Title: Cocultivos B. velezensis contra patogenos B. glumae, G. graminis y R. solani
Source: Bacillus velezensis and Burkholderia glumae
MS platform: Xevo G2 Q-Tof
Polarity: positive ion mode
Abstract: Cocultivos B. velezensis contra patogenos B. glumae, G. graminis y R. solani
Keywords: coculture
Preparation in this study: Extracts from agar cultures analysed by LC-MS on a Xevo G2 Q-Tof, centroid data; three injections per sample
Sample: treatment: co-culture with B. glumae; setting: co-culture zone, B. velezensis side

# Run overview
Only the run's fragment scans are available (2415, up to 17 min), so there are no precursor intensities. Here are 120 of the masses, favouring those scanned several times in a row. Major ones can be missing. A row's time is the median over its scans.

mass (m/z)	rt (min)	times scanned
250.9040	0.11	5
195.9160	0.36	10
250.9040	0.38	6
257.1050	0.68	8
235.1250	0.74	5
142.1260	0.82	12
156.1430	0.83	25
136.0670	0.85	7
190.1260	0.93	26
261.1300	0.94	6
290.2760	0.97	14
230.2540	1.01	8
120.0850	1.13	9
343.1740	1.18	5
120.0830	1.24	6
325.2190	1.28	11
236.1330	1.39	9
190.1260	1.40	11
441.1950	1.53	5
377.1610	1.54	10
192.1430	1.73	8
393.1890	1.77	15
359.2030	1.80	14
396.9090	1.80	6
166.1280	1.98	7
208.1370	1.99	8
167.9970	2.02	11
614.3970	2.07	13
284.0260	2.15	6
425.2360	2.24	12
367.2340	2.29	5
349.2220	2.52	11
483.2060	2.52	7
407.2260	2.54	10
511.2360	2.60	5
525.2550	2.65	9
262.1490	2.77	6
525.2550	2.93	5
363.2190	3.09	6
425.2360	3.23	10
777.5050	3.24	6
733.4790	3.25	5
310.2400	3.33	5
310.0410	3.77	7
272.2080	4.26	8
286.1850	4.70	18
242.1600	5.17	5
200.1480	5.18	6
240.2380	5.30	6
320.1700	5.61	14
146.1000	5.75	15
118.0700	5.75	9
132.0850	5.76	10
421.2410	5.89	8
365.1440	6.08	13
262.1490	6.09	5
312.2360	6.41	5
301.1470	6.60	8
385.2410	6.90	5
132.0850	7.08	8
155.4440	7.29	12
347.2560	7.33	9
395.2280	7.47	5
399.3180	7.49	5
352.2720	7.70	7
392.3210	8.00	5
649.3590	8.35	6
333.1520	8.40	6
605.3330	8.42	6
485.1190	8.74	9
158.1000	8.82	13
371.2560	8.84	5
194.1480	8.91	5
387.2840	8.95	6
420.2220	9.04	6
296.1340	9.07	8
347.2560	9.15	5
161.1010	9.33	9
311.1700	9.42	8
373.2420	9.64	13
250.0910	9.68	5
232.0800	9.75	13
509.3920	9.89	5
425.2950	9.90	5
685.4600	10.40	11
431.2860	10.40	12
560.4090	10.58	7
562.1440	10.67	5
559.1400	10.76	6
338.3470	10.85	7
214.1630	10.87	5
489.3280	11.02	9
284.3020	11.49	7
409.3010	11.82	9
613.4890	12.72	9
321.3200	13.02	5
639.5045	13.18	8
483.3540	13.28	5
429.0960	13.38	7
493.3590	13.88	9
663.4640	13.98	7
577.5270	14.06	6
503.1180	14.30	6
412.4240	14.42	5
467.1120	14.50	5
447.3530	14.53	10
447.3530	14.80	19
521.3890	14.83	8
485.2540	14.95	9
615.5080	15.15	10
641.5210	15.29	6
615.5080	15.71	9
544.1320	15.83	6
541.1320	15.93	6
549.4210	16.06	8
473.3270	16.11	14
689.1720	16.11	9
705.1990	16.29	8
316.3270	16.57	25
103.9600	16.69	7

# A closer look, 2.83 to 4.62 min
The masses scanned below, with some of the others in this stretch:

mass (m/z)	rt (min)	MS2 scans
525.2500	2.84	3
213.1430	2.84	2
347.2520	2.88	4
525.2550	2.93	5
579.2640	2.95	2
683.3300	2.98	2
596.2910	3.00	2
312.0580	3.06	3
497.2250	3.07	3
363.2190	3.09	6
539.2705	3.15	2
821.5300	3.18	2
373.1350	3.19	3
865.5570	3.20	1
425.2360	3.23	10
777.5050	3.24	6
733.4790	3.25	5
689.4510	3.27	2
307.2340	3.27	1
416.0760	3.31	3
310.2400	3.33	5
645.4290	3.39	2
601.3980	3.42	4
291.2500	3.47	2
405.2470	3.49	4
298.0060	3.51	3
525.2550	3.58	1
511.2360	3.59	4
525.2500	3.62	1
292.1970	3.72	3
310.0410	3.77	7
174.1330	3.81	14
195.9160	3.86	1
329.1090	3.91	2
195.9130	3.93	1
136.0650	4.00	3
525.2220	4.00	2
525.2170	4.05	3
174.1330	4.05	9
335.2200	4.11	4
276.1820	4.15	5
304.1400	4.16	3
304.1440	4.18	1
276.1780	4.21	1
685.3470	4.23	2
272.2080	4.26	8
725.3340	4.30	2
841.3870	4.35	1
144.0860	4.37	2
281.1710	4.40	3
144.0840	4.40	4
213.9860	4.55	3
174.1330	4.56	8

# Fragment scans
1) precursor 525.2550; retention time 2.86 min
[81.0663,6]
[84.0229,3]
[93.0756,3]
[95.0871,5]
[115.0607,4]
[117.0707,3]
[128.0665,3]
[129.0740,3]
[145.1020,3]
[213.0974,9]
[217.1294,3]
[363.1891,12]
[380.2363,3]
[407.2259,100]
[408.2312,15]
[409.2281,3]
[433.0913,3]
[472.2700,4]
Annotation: Ion formula probably C28H34FN4O5+.
Possible structures for C28H33FN4O5 [M+H]+ (probability): COCCC1CN(C2=Nc3ccc(F)cc3Nc3ccc(C4CC4)cc32)C(OC(=O)CCC(=O)O)CN1C, p=0.10; other, p=0.90

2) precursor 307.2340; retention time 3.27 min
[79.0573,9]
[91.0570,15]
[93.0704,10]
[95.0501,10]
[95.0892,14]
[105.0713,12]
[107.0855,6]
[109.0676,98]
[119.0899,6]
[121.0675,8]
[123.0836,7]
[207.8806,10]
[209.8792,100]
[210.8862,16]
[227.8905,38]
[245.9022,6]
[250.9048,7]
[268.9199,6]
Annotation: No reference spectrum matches. No confident formula. Fragments with one fitting formula: 107.0855 C8H11+, 105.0713 C8H9+, 95.0501 C6H7O+, 93.0704 C7H9+.

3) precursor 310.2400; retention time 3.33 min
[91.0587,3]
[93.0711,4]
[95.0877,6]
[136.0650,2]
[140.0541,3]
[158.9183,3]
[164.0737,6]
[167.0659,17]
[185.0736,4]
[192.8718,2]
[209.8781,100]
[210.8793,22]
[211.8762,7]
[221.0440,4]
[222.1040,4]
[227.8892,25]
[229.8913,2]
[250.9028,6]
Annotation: Ion formula probably C18H32NO3+. This spectrum alone may not be enough to confirm it. Much of the strong signal is not assigned to this ion.

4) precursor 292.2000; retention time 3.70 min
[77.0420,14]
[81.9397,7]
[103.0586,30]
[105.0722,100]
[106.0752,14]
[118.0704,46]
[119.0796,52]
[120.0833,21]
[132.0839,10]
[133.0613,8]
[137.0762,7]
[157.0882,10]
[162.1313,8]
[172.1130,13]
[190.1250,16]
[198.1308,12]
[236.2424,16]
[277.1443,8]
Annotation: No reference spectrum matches. No confident formula.

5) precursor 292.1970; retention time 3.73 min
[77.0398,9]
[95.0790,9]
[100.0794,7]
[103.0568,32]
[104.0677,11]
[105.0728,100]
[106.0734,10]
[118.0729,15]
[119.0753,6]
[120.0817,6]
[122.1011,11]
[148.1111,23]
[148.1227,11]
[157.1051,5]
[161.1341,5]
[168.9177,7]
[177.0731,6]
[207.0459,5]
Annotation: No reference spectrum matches. No confident formula. Fragments with one fitting formula: 77.0398 C6H5+.

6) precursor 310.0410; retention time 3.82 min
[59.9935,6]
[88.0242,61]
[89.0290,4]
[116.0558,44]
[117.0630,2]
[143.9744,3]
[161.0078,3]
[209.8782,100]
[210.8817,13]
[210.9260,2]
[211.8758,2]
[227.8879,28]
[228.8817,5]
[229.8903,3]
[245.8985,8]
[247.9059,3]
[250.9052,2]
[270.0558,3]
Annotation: Likely inorganic or metal-containing ion. A better scan would help confirm this.

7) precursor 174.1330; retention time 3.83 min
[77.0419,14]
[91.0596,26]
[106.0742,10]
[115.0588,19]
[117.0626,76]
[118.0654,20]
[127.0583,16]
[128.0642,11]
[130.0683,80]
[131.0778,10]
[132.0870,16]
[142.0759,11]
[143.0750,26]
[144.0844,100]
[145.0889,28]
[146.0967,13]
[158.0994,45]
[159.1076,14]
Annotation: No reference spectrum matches. No confident formula. Precursor loses C3H9N to 115.0588.

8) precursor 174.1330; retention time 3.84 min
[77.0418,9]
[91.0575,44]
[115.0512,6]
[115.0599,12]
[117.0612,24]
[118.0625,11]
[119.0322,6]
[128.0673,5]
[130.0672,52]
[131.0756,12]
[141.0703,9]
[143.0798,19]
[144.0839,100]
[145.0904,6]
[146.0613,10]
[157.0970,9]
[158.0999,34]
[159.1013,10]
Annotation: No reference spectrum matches. No confident formula. Precursor loses C3H9N to 115.0599.

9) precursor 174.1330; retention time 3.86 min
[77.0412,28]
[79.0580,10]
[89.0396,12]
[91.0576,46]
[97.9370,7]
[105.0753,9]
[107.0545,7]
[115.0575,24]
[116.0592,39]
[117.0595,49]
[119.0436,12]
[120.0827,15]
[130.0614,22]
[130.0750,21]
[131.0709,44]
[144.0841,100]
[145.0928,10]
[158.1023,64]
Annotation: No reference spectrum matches. No confident formula.

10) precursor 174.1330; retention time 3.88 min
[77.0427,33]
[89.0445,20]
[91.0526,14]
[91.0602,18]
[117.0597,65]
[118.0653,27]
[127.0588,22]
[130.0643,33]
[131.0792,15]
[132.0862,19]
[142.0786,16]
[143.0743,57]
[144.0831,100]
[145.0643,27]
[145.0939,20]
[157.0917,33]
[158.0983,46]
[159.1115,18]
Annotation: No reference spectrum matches. No confident formula. Precursor loses C3H6 to 132.0862.

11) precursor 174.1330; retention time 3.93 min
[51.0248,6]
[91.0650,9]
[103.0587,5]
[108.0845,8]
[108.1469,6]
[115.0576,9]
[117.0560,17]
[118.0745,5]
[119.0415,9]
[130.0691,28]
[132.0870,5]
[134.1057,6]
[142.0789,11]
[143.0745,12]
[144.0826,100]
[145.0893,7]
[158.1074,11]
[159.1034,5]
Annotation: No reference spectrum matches. No confident formula.

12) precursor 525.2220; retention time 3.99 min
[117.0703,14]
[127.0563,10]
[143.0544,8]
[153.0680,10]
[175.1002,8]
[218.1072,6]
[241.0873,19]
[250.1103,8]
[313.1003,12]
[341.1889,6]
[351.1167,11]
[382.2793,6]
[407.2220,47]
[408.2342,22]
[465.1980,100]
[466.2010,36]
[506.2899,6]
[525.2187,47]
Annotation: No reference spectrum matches. No confident formula. Fragments with one fitting formula: 117.0703 C9H9+.

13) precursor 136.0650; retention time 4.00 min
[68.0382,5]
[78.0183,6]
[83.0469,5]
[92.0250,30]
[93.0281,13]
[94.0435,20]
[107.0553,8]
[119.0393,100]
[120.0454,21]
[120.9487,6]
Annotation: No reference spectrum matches. No confident formula. Precursor loses NH3 to 119.0393.

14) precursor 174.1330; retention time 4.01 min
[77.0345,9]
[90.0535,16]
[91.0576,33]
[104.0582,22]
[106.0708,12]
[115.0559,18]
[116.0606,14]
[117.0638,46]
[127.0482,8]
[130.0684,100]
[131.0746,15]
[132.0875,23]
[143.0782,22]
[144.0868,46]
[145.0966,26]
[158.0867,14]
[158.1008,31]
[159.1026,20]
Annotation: Ion formula probably C9H20NS+. This spectrum alone may not be enough to confirm it. Much of the strong signal is not assigned to this ion.

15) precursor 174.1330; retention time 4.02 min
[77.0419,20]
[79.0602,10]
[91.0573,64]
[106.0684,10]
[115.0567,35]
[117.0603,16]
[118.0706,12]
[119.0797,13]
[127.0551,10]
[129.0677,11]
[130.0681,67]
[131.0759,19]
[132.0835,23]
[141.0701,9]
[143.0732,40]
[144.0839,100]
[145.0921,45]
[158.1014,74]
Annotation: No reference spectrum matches. No confident formula. Precursor loses C4H8 to 118.0706.

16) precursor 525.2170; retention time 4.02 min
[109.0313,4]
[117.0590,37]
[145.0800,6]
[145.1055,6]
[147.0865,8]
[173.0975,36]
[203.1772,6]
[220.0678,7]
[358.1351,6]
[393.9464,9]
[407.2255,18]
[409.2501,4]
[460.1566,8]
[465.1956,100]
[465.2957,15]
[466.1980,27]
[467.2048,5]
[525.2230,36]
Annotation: Ion formula probably C30H29N4O5+.

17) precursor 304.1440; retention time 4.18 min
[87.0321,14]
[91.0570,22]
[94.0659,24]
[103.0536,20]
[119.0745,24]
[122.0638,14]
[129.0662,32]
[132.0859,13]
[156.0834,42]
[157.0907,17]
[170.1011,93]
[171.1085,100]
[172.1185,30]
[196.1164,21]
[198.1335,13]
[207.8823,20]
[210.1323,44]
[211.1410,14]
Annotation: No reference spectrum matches. No confident formula. Fragments with one fitting formula: 129.0662 C5H9N2O2+, 94.0659 C6H8N+.

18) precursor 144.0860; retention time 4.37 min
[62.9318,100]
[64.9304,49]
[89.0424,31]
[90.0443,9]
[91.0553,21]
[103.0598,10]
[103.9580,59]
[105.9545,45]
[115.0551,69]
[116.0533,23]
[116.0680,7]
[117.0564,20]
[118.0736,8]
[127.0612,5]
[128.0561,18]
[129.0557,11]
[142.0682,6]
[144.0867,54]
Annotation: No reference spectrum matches. No confident formula. Precursor loses C2H4 to 116.0533.

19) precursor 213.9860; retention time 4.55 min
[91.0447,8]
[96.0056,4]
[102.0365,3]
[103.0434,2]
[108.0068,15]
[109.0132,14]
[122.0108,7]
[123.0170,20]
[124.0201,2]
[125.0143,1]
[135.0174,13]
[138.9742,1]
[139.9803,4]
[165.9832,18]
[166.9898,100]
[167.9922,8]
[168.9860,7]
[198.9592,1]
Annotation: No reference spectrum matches. Ranked ion formulas (unconfirmed): C4H8NO5S2+ 0.13. Precursor loses CH4S to 165.9832.

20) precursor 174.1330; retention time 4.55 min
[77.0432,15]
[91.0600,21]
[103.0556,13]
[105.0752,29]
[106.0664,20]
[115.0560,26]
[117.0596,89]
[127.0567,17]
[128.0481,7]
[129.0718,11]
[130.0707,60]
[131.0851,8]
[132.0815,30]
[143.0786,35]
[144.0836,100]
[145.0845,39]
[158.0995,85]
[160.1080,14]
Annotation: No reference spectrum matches. No confident formula.

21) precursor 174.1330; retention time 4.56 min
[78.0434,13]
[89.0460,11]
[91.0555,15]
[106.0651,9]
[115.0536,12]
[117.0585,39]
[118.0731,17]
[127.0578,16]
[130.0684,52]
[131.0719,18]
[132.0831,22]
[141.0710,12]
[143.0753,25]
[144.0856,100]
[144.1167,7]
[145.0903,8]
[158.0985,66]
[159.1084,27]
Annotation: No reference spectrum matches. No confident formula.

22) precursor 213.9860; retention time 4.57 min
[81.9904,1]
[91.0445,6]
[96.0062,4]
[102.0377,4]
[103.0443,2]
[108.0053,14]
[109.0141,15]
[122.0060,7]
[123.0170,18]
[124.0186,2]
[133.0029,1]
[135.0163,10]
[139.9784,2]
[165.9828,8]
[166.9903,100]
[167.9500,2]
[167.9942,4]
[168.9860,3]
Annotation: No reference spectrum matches. Ranked ion formulas (unconfirmed): C4H8NO5S2+ 0.08.

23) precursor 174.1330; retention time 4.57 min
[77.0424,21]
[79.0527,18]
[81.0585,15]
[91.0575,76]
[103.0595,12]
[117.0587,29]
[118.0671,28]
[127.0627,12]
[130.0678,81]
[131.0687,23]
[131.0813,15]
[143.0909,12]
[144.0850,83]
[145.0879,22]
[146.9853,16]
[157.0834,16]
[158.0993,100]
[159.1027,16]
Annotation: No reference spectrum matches. No confident formula. Precursor loses CH5N to 143.0909.

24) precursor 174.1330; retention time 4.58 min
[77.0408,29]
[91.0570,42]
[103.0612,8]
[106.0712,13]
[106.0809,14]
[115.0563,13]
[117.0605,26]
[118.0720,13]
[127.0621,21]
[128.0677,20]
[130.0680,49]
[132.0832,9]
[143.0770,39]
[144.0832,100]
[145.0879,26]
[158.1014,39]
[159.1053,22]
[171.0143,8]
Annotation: Ion formula probably C9H20NS+. This spectrum alone may not be enough to confirm it.

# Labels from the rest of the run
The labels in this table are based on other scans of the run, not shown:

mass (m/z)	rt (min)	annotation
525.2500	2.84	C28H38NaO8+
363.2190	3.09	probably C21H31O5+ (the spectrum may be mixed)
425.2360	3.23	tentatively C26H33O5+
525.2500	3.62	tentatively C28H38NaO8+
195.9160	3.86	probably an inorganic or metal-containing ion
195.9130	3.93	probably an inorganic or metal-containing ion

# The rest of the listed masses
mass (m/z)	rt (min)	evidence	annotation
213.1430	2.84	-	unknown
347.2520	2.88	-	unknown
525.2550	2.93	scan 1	tentatively C28H34FN4O5+
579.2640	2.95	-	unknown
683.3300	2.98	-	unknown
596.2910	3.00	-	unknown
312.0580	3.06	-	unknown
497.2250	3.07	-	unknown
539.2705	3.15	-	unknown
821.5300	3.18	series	likely a PEG-type polymer or detergent, in a series 44.026 Da apart in neutral mass
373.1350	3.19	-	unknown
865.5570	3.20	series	likely a PEG-type polymer or detergent, in a series 44.026 Da apart in neutral mass
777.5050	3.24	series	likely a PEG-type polymer or detergent, in a series 44.026 Da apart in neutral mass
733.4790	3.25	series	likely a PEG-type polymer or detergent, in a series 44.026 Da apart in neutral mass
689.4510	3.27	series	likely a PEG-type polymer or detergent, in a series 44.026 Da apart in neutral mass
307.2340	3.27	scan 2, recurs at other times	unknown (perhaps background, or a peak's tail)
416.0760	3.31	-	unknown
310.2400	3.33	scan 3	tentatively C18H32NO3+ (the spectrum may be mixed)
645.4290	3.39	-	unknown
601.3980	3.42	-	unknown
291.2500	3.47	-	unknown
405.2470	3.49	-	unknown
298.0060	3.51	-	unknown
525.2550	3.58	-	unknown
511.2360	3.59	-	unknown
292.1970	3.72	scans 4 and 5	unknown
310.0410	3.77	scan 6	probably an inorganic or metal-containing ion
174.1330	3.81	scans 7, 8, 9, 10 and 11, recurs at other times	unknown (perhaps background, or a peak's tail)
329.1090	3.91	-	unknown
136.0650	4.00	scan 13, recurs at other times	unknown (perhaps background, or a peak's tail)
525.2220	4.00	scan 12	unknown
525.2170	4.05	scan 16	tentatively C30H29N4O5+
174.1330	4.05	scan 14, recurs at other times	tentatively C9H20NS+ (the spectrum may be mixed) (perhaps background, or a peak's tail)
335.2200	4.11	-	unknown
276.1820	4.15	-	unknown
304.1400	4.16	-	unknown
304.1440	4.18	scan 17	unknown
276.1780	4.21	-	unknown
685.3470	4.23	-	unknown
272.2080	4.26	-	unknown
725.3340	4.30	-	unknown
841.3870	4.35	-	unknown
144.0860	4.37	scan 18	unknown
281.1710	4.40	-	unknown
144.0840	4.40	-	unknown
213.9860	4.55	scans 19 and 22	unknown
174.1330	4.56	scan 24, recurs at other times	tentatively C9H20NS+ (perhaps background, or a peak's tail)